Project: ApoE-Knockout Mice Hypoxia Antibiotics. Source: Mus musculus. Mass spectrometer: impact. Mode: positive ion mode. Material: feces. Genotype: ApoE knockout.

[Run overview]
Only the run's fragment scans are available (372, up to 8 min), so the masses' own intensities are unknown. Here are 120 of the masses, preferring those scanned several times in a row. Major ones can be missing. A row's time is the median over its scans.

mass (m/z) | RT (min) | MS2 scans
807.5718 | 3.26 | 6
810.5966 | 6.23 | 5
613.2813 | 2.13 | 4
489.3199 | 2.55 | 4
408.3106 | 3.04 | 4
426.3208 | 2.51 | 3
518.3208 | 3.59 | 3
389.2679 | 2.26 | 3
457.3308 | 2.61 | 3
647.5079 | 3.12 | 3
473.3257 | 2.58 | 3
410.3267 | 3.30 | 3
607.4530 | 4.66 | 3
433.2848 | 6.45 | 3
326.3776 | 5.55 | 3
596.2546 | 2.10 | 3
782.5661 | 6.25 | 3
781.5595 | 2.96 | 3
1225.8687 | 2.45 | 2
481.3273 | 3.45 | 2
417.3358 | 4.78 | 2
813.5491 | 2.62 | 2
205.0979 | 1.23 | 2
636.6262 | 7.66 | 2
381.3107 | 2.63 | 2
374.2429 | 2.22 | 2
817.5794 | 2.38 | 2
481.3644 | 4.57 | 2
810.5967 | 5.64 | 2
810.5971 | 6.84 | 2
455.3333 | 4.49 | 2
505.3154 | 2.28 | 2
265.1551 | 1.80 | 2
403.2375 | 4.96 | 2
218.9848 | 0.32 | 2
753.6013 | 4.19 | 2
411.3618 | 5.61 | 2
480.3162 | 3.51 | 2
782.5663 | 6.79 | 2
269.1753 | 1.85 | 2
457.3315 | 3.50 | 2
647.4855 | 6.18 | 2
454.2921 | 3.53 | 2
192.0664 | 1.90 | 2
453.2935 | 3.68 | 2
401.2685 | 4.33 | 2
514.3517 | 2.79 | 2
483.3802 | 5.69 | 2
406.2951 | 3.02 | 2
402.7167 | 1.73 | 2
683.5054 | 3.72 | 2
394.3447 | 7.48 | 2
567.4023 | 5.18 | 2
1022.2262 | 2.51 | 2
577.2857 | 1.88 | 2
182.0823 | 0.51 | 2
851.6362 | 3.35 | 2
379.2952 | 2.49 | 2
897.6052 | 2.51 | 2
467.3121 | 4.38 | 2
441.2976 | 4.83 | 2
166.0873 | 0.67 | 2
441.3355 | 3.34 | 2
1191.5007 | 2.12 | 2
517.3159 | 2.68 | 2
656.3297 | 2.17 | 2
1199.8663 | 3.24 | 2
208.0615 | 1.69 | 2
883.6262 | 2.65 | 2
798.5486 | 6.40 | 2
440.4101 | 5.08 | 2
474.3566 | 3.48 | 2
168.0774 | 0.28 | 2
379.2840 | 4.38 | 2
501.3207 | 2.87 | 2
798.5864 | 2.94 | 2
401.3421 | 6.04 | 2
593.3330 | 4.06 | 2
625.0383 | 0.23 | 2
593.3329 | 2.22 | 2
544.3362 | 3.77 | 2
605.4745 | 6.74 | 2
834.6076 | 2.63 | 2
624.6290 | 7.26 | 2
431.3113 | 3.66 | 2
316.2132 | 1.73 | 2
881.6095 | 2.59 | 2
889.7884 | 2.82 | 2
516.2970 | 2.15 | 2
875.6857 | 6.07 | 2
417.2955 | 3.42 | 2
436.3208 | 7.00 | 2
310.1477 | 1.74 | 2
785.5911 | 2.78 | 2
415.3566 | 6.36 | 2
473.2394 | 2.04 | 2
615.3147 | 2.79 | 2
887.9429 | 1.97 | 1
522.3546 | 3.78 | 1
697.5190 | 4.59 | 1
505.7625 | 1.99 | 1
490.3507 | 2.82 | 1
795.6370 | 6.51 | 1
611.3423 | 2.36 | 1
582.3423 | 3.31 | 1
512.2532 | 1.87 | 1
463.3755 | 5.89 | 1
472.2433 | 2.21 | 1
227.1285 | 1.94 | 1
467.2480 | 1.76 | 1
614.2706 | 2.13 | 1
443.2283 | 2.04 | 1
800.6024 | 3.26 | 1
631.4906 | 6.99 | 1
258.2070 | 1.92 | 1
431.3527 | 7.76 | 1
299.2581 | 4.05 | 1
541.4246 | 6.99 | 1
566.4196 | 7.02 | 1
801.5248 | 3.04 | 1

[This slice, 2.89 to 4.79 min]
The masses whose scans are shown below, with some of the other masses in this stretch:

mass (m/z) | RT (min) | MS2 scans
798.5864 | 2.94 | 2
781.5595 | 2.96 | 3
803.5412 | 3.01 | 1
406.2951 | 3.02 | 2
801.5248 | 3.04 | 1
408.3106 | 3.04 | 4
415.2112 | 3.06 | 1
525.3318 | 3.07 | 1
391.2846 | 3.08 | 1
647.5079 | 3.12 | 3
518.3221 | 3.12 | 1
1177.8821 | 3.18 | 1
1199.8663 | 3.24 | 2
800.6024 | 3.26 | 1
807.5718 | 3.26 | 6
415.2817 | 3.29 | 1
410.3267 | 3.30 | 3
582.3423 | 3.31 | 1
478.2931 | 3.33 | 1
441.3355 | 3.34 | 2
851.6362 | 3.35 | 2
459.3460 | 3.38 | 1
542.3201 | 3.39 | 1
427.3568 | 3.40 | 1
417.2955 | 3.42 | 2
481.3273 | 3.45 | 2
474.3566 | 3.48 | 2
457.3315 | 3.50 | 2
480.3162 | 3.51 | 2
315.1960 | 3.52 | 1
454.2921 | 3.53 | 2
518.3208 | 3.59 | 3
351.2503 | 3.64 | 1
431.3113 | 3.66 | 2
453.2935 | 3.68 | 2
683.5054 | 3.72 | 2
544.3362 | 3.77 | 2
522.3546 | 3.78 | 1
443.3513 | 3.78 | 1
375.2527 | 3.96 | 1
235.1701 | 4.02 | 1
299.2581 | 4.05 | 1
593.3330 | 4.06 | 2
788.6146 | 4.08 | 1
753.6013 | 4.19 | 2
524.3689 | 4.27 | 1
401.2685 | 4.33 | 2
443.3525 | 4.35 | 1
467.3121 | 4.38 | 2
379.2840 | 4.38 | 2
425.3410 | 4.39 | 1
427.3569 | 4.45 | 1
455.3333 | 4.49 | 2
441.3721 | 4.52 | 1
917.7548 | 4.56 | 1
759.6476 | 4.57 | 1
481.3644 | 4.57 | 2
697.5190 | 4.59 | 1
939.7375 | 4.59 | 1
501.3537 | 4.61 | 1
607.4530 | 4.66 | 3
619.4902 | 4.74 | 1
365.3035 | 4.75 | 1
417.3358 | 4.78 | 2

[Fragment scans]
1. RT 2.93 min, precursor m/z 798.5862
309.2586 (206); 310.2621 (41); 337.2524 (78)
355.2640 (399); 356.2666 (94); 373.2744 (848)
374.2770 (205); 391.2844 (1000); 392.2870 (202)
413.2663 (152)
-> Composition C48H80NO8+; not identified further. Another ion of the same compound would help confirm this. Confidence 0.90.
Fragment ions:
- 413.2663 C26H37O4+
- 391.2844 C24H39O4+
- 373.2744 C24H37O3+
- 355.2640 C24H35O2+
- 337.2524 C24H33O+
- 309.2586 C23H33+

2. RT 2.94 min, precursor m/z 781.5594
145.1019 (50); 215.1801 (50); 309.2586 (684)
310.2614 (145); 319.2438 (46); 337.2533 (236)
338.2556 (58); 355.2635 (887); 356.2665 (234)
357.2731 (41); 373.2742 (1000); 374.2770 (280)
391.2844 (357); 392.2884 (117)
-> Composition C48H77O8+; not identified further. Confidence 1.00. Likely class: Steroids and steroid derivatives.
Fragment ions:
- 391.2844 C24H39O4+
- 373.2742 C24H37O3+
- 355.2635 C24H35O2+
- 337.2533 C24H33O+
- 319.2438 C24H31+
- 309.2586 C23H33+
- 215.1801 C16H23+
- 145.1019 C11H13+

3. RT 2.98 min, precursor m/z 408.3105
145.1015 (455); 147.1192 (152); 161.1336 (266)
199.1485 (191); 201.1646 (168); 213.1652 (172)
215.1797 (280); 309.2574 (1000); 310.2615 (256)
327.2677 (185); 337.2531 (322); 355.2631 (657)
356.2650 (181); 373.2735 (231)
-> Tentatively 12-Ketolithocholic acid, CC(CCC(=O)O)C1CCC2C3CCC4CC(O)CCC4(C)C3CC(=O)C12C (C24H38O4, [M+NH4]+). Confidence 0.56. Likely class: Steroids and steroid derivatives.
Ranked candidates for C24H38O4 [M+NH4]+:
- 0.56 12-Ketolithocholic acid, CC(CCC(=O)O)C1CCC2C3CCC4CC(O)CCC4(C)C3CC(=O)C12C
- 0.07 7beta-Hydroxy-12-oxo-5beta-cholan-24-oic Acid, CC(CCC(=O)O)C1CCC2C3C(O)CC4CCCCC4(C)C3CC(=O)C12C
- 0.06 3a,7k-chenodeoxy-cholic-acid, CC(CCC(=O)O)C1CCC2C3C(=O)CC4CC(O)CCC4(C)C3CCC12C
- 0.31 other
Fragment ions:
- 373.2735 C24H37O3+ (H2O + NH3 lost)
- 355.2631 C24H35O2+ (2 H2O + NH3 lost)
- 337.2531 C24H33O+
- 327.2677 C23H35O+
- 309.2574 C23H33+
- 215.1797 C16H23+ (C8H19NO4 lost)
- 213.1652 C16H21+
- 201.1646 C15H21+
- 199.1485 C15H19+
- 161.1336 C12H17+
- 145.1015 C11H13+

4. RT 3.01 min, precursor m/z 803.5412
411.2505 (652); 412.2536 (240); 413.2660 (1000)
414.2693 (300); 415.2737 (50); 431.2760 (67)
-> Comes out with scan 3, and the two masses fit one molecule, C24H38O4, as [M+NH4]+ there and [2M+Na]+ here. That would make the ion C48H76NaO8+.
Fragment ions:
- 413.2660 C24H38NaO4+
- 411.2505 C24H36NaO4+

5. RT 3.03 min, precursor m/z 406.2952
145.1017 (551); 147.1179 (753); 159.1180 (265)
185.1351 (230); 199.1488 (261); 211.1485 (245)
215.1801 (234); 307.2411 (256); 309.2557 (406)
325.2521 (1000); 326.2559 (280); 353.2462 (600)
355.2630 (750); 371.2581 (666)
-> Ion C24H40NO4+, likely [M+NH4]+ of C24H36O4; structure open. Confidence 0.86. Likely class: Steroids and steroid derivatives.
Ranked candidates:
- 0.49 3,12-Diketocholanic acid, CC(CCC(=O)O)C1CCC2C3CCC4CC(=O)CCC4(C)C3CC(=O)C12C as [M+NH4]+
- 0.04 CC(CCC(N)=O)C1CCC2C3C(O)CC4CC(O)CCC4(C)C3CC(=O)C12C as [M+H]+
- 0.03 7,12-Dioxo-5beta-cholan-24-oic acid, CC(CCC(=O)O)C1CCC2C3C(=O)CC4CCCCC4(C)C3CC(=O)C12C as [M+NH4]+
- 0.44 other
Fragment ions:
- 371.2581 C24H35O3+ (H2O + NH3 lost)
- 353.2462 C24H33O2+ (2 H2O + NH3 lost)
- 325.2521 C23H33O+
- 307.2411 C23H31+
- 215.1801 C16H23+ (C8H17NO4 lost)
- 211.1485 C16H19+
- 199.1488 C15H19+
- 159.1180 C12H15+
- 147.1179 C11H15+
- 145.1017 C11H13+

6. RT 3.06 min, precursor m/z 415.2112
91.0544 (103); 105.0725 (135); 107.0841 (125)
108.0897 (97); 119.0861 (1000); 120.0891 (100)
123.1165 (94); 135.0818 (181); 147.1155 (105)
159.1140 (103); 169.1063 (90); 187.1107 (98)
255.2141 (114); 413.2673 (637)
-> Composition C24H31O6+; not identified further. Confidence 0.93.
Fragment ions:
- 187.1107 C13H15O+
- 135.0818 C9H11O+
- 123.1165 C9H15+
- 119.0861 C9H11+
- 91.0544 C7H7+

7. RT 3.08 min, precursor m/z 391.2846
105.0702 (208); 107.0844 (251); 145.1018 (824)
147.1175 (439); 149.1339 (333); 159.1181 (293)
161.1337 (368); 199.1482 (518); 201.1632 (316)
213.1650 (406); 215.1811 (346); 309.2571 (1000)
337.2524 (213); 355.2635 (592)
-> Comes out with scan 3, and the two masses fit one molecule, C24H38O4, as [M+NH4]+ there and [M+H]+ here. Neutral formula C24H38O4 ([M+H]+); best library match 12-Ketolithocholic acid, SMILES CC(CCC(=O)O)C1CCC2C3CCC4CC(O)CCC4(C)C3CC(=O)C12C. Belongs to Steroids and steroid derivatives.
Fragment ions:
- 355.2635 C24H35O2+ (2 H2O lost)
- 337.2524 C24H33O+ (3 H2O lost)
- 309.2571 C23H33+
- 215.1811 C16H23+ (C8H16O4 lost)
- 213.1650 C16H21+ (C8H18O4 lost)
- 201.1632 C15H21+ (C9H18O4 lost)
- 199.1482 C15H19+ (C9H20O4 lost)
- 161.1337 C12H17+
- 159.1181 C12H15+
- 149.1339 C11H17+
- 147.1175 C11H15+
- 145.1018 C11H13+
- 107.0844 C8H11+
- 105.0702 C8H9+

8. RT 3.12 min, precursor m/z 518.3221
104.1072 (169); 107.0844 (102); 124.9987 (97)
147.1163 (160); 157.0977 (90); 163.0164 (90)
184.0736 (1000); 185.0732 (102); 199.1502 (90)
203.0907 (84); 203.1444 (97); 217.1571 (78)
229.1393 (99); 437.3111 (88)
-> Fragments are those of a lysophosphatidylcholine. Mass fits LPC 18:3, C26H48NO7P, as [M+H]+.
Fragment ions:
- 203.1444 C14H19O+
- 199.1502 C15H19+
- 184.0736 C5H15NO4P+
- 163.0164 C5H8O4P+
- 147.1163 C11H15+
- 107.0844 C8H11+
- 104.1072 C5H14NO+

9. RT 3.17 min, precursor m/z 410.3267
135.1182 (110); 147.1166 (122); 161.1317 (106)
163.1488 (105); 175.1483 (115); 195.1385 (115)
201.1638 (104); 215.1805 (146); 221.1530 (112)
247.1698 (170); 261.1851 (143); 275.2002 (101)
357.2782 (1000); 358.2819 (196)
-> C24H40O4, [M+NH4]+: Deoxycholic acid or an isomer (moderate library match). CC(CCC(=O)O)C1CCC2C3CCC4CC(O)CCC4(C)C3CC(O)C12C The isomer ChenoDeoxyCholic acid (CC(CCC(=O)O)C1CCC2C3C(O)CC4CC(O)CCC4(C)C3CCC12C) fits about as well. Compound class: Lipids and lipid-like molecules / Steroids and steroid derivatives.
Fragment ions:
- 357.2782 C24H37O2+ (2 H2O + NH3 lost)
- 221.1530 C14H21O2+ (C10H23NO2 lost)
- 215.1805 C16H23+
- 201.1638 C15H21+
- 195.1385 C12H19O2+
- 175.1483 C13H19+
- 163.1488 C12H19+
- 161.1317 C12H17+
- 147.1166 C11H15+
- 135.1182 C10H15+

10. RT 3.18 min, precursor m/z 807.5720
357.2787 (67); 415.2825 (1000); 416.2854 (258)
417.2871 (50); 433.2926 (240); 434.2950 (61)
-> Comes out with scan 9, and together they fit one molecule, C24H40O4, as [M+NH4]+ there and [2M+Na]+ here. The ion is then C48H80NaO8+.

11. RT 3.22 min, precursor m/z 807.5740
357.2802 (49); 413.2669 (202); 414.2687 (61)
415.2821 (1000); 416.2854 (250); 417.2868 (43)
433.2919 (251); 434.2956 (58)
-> Elutes with scan 9, and together they fit one molecule, C24H40O4, as [M+NH4]+ there and [2M+Na]+ here. That would make the ion C48H80NaO8+.

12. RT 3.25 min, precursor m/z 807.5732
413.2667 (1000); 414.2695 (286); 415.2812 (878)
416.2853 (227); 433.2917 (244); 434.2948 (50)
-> Elutes with scan 9, and the two masses fit one molecule, C24H40O4, as [M+NH4]+ there and [2M+Na]+ here. The ion is then C48H80NaO8+.
Fragment ions:
- 415.2812 C24H40NaO4+

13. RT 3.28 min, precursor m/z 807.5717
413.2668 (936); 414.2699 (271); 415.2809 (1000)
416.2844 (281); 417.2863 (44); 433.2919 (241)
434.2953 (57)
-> Elutes with scan 9, and together they fit one molecule, C24H40O4, as [M+NH4]+ there and [2M+Na]+ here. That would make the ion C48H80NaO8+.
Fragment ions:
- 415.2809 C24H40NaO4+

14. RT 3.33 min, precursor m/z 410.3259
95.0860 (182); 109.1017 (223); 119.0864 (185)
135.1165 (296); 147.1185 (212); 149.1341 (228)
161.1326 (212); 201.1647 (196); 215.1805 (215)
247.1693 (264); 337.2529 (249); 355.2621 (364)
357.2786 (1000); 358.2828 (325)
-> Composition C24H44NO4+; not identified further. Confidence 0.99. Likely class: Steroids and steroid derivatives.
Ranked candidates for C24H40O4 [M+NH4]+:
- 0.11 Hyodeoxycholic acid, CC(CCC(=O)O)C1CCC2C3CC(O)C4CC(O)CCC4(C)C3CCC12C
- 0.04 Deoxycholic acid, CC(CCC(=O)O)C1CCC2C3CCC4CC(O)CCC4(C)C3CC(O)C12C
- 0.03 ChenoDeoxyCholic acid, CC(CCC(=O)O)C1CCC2C3C(O)CC4CC(O)CCC4(C)C3CCC12C
- 0.82 other
Fragment ions:
- 357.2786 C24H37O2+ (2 H2O + NH3 lost)
- 215.1805 C16H23+
- 201.1647 C15H21+
- 161.1326 C12H17+
- 149.1341 C11H17+
- 147.1185 C11H15+
- 135.1165 C10H15+
- 119.0864 C9H11+
- 109.1017 C8H13+
- 95.0860 C7H11+

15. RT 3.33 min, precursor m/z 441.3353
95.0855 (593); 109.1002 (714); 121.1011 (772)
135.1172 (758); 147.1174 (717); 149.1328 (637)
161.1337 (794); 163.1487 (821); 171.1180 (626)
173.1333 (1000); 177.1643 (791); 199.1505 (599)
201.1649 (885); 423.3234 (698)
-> Composition C29H45O3+; not identified further. Confidence 1.00.
Fragment ions:
- 423.3234 C29H43O2+ (H2O lost)
- 201.1649 C15H21+
- 199.1505 C15H19+
- 177.1643 C13H21+
- 173.1333 C13H17+
- 171.1180 C13H15+
- 163.1487 C12H19+
- 161.1337 C12H17+
- 149.1328 C11H17+
- 147.1174 C11H15+
- 135.1172 C10H15+
- 121.1011 C9H13+
- 109.1002 C8H13+
- 95.0855 C7H11+

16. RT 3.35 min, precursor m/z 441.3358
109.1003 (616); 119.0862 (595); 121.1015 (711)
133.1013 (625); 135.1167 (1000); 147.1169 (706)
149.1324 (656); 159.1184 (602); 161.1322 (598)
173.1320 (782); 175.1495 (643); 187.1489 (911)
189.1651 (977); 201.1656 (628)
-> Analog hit: Betulonic acid | C=C(C)C1CCC2(C(=O)O)CCC3(C)C(CCC4C5(C)CCC(=O)C(C)(C)C5CCC43C)C12 | [M+H]+ | delta -14.0157 | -CH2. Formula C29H44O3, [M+H]+. Treat the relationship as a lead only.
Fragment ions:
- 201.1656 C15H21+
- 189.1651 C14H21+
- 187.1489 C14H19+
- 175.1495 C13H19+
- 173.1320 C13H17+
- 161.1322 C12H17+
- 159.1184 C12H15+
- 149.1324 C11H17+
- 147.1169 C11H15+
- 135.1167 C10H15+
- 133.1013 C10H13+
- 121.1015 C9H13+
- 119.0862 C9H11+
- 109.1003 C8H13+

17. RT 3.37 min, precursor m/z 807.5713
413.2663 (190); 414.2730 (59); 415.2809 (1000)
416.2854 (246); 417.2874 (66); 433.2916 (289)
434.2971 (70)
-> Appears at about the same time as scan 9, and the two masses fit one molecule, C24H40O4, as [M+NH4]+ there and [2M+Na]+ here. That would make the ion C48H80NaO8+.
Fragment ions:
- 415.2809 C24H40NaO4+

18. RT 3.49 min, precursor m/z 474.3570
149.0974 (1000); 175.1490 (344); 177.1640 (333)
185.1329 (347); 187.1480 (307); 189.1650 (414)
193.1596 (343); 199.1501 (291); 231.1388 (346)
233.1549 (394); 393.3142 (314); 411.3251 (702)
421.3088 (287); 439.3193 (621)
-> Ion C29H48NO4+, likely [M+NH4]+ of C29H44O4; structure open. Confidence 0.99.
Ranked candidates for C29H44O4 [M+NH4]+:
- 0.06 CC(C)=CCCC1=C2C(CC3(C)C2CC(O)C2C4(C)CCC(O)C(C)C4CCC23C)OC1=O
- 0.03 30-Norhederagenin, C=C1CCC2(C(=O)O)CCC3(C)C(=CCC4C5(C)CCC(O)C(C)(CO)C5CCC43C)C2C1
- 0.03 CC1CCCC2(C(=O)O)CCC3(C)C(=CCC4C5(C)CC(=O)C(O)C(C)(C)C5CCC43C)C12
- 0.88 other
Fragment ions:
- 439.3193 C29H43O3+ (H2O + NH3 lost)
- 421.3088 C29H41O2+ (2 H2O + NH3 lost)
- 411.3251 C28H43O2+ (CH5NO2 lost)
- 393.3142 C28H41O+
- 233.1549 C15H21O2+
- 231.1388 C15H19O2+
- 199.1501 C15H19+
- 193.1596 C13H21O+
- 189.1650 C14H21+
- 187.1480 C14H19+
- 185.1329 C14H17+
- 177.1640 C13H21+
- 175.1490 C13H19+
- 149.0974 C10H13O+

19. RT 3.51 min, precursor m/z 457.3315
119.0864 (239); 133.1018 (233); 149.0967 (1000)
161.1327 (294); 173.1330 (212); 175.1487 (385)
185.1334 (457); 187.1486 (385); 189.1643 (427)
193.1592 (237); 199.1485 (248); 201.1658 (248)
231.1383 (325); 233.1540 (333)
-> Appears at about the same time as scan 18, and together they fit one molecule, C29H44O4, as [M+NH4]+ there and [M+H]+ here. So this ion is probably C29H45O4+.
Fragment ions:
- 233.1540 C15H21O2+
- 231.1383 C15H19O2+
- 201.1658 C15H21+
- 199.1485 C15H19+
- 193.1592 C13H21O+
- 189.1643 C14H21+
- 187.1486 C14H19+
- 185.1334 C14H17+
- 175.1487 C13H19+
- 173.1330 C13H17+
- 161.1327 C12H17+
- 149.0967 C10H13O+
- 133.1018 C10H13+
- 119.0864 C9H11+

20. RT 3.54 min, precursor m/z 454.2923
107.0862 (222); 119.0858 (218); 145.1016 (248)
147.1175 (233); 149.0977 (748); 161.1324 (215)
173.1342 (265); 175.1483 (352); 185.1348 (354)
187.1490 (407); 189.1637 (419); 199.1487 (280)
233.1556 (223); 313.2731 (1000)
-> [M+H]+ of LPE 16:0, C21H44NO7P (rule-based lipid annotation).
Fragment ions:
- 313.2731 C19H37O3+ (C2H8NO4P lost)
- 233.1556 C15H21O2+
- 199.1487 C15H19+
- 189.1637 C14H21+
- 187.1490 C14H19+
- 175.1483 C13H19+
- 173.1342 C13H17+
- 161.1324 C12H17+
- 149.0977 C10H13O+
- 147.1175 C11H15+
- 145.1016 C11H13+
- 119.0858 C9H11+
- 107.0862 C8H11+

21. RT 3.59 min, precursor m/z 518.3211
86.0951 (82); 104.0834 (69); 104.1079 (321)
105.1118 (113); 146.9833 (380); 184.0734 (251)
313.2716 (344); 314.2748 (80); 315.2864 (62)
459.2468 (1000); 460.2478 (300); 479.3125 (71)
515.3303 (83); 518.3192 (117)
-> Lipid LPC 16:0 (C24H50NO7P, [M+Na]+); chains and positions are not fixed. Confidence 0.91.
Fragment ions:
- 518.3192 precursor
- 459.2468 C21H41NaO7P+ (C3H9N lost)
- 104.1079 C5H14NO+

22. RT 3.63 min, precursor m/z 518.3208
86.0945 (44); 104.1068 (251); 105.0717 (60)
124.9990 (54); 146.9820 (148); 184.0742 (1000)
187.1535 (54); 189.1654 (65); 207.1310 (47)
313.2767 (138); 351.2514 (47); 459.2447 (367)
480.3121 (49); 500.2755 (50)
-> Composition C24H50NNaO7P+; not identified further. Confidence 1.00. Likely class: Glycerophospholipids.
Fragment ions:
- 480.3121 C23H47NO7P+ (CH3Na lost)
- 313.2767 C19H37O3+
- 189.1654 C14H21+
- 146.9820 C2H5NaO4P+
- 104.1068 C5H14NO+

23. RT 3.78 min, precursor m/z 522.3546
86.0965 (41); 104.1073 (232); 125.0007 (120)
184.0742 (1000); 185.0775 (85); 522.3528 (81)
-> Fragments are those of a lysophosphatidylcholine. Mass fits LPC 18:1, C26H52NO7P, as [M+H]+.
Fragment ions:
- 522.3528 precursor
- 184.0742 C5H15NO4P+
- 125.0007 C2H6O4P+
- 104.1073 C5H14NO+
- 86.0965 C5H12N+

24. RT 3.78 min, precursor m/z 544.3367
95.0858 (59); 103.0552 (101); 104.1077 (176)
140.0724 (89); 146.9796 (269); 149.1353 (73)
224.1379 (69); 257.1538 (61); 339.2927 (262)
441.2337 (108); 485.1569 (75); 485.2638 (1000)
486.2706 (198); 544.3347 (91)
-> Comes out with scan 23, and together they fit one molecule, C26H52NO7P, as [M+H]+ there and [M+Na]+ here. Lipid LPC 18:1 (C26H52NO7P, [M+Na]+); chains and positions are not fixed. Another ion of the same compound would help confirm this. Confidence 0.93.
Fragment ions:
- 544.3347 precursor
- 485.2638 C23H43NaO7P+ (C3H9N lost)
- 104.1077 C5H14NO+
- 103.0552 C8H7+
- 95.0858 C7H11+

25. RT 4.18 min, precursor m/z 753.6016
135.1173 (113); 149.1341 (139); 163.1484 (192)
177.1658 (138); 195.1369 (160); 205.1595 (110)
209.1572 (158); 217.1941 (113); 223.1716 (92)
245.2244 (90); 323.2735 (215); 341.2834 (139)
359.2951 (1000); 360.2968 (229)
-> Composition C48H81O6+; not identified further. Confidence 1.00. Likely class: Steroids and steroid derivatives.
Fragment ions:
- 359.2951 C24H39O2+
- 341.2834 C24H37O+
- 323.2735 C24H35+
- 223.1716 C14H23O2+
- 217.1941 C16H25+
- 205.1595 C14H21O+
- 195.1369 C12H19O2+
- 177.1658 C13H21+
- 163.1484 C12H19+
- 149.1341 C11H17+
- 135.1173 C10H15+

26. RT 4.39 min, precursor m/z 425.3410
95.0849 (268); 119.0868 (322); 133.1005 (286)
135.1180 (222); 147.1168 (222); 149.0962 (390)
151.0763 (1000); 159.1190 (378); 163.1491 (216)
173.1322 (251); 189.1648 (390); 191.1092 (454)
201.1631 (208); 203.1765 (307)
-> Ion formula probably C29H45O2+. Confidence 0.80.
Fragment ions:
- 201.1631 C15H21+
- 189.1648 C14H21+
- 173.1322 C13H17+
- 163.1491 C12H19+
- 151.0763 C9H11O2+
- 149.0962 C10H13O+
- 147.1168 C11H15+
- 135.1180 C10H15+
- 133.1005 C10H13+
- 119.0868 C9H11+
- 95.0849 C7H11+

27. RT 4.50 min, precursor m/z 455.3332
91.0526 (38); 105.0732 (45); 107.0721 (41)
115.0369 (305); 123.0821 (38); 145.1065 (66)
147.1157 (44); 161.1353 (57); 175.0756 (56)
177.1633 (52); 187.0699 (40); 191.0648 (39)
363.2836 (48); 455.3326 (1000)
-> Composition C24H48NaO6+; not identified further. A better scan would help confirm this.

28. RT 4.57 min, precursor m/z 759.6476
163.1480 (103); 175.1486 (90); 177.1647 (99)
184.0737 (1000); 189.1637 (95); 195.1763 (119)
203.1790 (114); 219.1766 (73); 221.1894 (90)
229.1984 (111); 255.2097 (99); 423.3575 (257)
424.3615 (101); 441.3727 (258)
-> No formula scored well. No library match.

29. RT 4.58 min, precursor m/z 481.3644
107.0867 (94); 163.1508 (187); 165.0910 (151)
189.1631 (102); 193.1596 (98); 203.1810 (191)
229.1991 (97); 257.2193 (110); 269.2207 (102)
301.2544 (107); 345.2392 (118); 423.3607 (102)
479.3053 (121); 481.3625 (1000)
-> Ion C30H50NaO3+, likely [M+Na]+ of C30H50O3; structure open. A better scan would help confirm this. Confidence 0.85.
Fragment ions:
- 481.3625 precursor
- 345.2392 C20H34NaO3+ (C10H16 lost)
- 301.2544 C21H33O+ (C9H17NaO2 lost)
- 203.1810 C15H23+
- 193.1596 C13H21O+
- 165.0910 C10H13O2+
- 107.0867 C8H11+

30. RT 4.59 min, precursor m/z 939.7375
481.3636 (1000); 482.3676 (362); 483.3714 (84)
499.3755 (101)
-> Comes out with scan 29, and the two masses fit one molecule, C30H50O3, as [M+Na]+ there and [2M+Na]+ here. So this ion is probably C60H100NaO6+.
Fragment ions:
- 481.3636 C30H50NaO3+

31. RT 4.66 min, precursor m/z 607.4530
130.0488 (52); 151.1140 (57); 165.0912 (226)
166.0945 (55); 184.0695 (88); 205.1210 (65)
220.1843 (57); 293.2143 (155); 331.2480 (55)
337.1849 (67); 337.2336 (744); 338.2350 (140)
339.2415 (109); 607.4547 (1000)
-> Ion formula probably C34H64NaO7+.
Fragment ions:
- 607.4547 precursor
- 339.2415 C16H35O7+
- 337.2336 C18H34NaO4+
- 331.2480 C18H35O5+
- 293.2143 C18H29O3+
- 205.1210 C11H18NaO2+
- 165.0912 C10H13O2+

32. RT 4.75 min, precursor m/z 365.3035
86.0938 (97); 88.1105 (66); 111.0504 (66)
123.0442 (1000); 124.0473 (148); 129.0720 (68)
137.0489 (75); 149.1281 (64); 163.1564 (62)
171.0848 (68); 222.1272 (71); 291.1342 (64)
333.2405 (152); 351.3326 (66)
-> Ion C23H41O3+, likely [M+H]+ of C23H40O3; structure open. A better scan would help confirm this. Confidence 0.91.
Fragment ions:
- 123.0442 C7H7O2+

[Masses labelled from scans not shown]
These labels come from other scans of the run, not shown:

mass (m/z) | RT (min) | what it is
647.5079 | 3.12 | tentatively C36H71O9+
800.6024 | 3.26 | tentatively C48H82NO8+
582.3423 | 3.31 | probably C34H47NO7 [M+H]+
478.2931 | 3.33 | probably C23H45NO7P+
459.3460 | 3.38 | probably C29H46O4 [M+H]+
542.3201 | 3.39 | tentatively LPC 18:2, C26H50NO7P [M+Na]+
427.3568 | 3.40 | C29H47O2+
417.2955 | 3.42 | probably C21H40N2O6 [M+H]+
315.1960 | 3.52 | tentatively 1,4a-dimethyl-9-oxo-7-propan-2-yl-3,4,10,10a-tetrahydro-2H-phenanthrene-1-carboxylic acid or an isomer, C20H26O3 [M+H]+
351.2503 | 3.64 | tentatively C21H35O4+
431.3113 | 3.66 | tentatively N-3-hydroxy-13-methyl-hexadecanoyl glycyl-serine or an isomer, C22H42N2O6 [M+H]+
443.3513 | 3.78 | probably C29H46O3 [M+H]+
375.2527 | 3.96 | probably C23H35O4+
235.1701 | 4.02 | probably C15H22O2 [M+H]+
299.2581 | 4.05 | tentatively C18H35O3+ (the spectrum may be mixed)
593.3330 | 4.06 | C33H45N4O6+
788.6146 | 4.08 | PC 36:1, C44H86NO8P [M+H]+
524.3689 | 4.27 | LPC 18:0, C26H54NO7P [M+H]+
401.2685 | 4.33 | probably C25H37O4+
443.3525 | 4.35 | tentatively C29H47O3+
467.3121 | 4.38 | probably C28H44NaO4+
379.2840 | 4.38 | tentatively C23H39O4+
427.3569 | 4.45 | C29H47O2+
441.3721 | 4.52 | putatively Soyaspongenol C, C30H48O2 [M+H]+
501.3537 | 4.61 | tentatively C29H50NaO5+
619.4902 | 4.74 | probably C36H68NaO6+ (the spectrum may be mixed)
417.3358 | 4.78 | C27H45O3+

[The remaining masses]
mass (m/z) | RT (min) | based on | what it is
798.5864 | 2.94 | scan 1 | probably C48H80NO8+
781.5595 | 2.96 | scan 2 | C48H77O8+
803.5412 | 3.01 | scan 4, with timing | probably [2M+Na]+ of the molecule that gives 391.2846 (putatively 12-Ketolithocholic acid)
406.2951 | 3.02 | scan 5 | probably C24H36O4 [M+NH4]+
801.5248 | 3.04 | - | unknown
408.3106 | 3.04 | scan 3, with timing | probably [M+NH4]+ of the molecule that gives 391.2846 (putatively 12-Ketolithocholic acid)
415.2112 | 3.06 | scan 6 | C24H31O6+
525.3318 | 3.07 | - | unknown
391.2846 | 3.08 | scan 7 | putatively 12-Ketolithocholic acid, C24H38O4 [M+H]+
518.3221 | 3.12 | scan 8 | LPC 18:3, C26H48NO7P [M+H]+
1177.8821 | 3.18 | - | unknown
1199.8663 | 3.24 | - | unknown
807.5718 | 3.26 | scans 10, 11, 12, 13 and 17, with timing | probably [2M+Na]+ of the molecule that gives 410.3267 (tentatively Deoxycholic acid or an isomer)
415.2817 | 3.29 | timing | probably [M+Na]+ of the molecule that gives 410.3267 (tentatively Deoxycholic acid or an isomer)
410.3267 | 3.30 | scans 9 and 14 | tentatively Deoxycholic acid or an isomer, C24H40O4 [M+NH4]+
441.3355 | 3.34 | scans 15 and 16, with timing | probably [M+H-H2O]+ of the molecule that gives 459.3460 (C29H46O4)
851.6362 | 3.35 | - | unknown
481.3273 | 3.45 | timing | probably [M+Na]+ of the molecule that gives 459.3460 (C29H46O4)
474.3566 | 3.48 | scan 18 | probably C29H44O4 [M+NH4]+
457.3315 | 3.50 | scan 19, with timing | probably [M+H]+ of the molecule that gives 474.3566 (C29H44O4)
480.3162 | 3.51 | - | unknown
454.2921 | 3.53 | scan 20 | LPE 16:0, C21H44NO7P [M+H]+
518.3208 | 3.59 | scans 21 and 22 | LPC 16:0, C24H50NO7P [M+Na]+
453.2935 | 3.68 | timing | probably [M+Na]+ of the molecule that gives 431.3113 (C22H42N2O6)
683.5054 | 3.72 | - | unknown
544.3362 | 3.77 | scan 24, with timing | probably [M+Na]+ of the molecule that gives 522.3546 (LPC 18:1)
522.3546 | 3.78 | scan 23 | LPC 18:1, C26H52NO7P [M+H]+
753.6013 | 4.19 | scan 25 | C48H81O6+
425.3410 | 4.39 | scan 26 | tentatively C29H45O2+
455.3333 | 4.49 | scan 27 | probably C24H48NaO6+
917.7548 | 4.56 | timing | probably [2M+H]+ of the molecule that gives 481.3644 (C30H50O3)
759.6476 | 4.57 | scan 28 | unknown
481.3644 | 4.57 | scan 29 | probably C30H50O3 [M+Na]+
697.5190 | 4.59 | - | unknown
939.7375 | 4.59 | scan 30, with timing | probably [2M+Na]+ of the molecule that gives 481.3644 (C30H50O3)
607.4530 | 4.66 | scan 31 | tentatively C34H64NaO7+
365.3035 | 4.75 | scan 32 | probably C23H40O3 [M+H]+

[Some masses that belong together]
- At 3.08 min, 3 masses probably come from one molecule, putatively 12-Ketolithocholic acid (C24H38O4): 391.2846 [M+H]+, 408.3106 [M+NH4]+ and 803.5412 [2M+Na]+.
- At 3.30 min, 3 masses probably come from one molecule, tentatively Deoxycholic acid or an isomer (C24H40O4): 410.3267 [M+NH4]+, 415.2817 [M+Na]+ and 807.5718 [2M+Na]+.
- At 3.38 min, 3 masses probably come from one molecule, C29H46O4: 459.3460 [M+H]+, 481.3273 [M+Na]+ and 441.3355 [M+H-H2O]+.
- At 3.48 min, 2 masses probably come from one molecule, C29H44O4: 474.3566 [M+NH4]+ and 457.3315 [M+H]+.
- At 3.66 min, 2 masses probably come from one molecule, tentatively N-3-hydroxy-13-methyl-hexadecanoyl glycyl-serine or an isomer (C22H42N2O6): 431.3113 [M+H]+ and 453.2935 [M+Na]+.
- At 3.78 min, 2 masses probably come from one molecule, LPC 18:1 (C26H52NO7P): 522.3546 [M+H]+ and 544.3362 [M+Na]+.
- At 4.57 min, 3 masses probably come from one molecule, C30H50O3: 481.3644 [M+Na]+, 917.7548 [2M+H]+ and 939.7375 [2M+Na]+.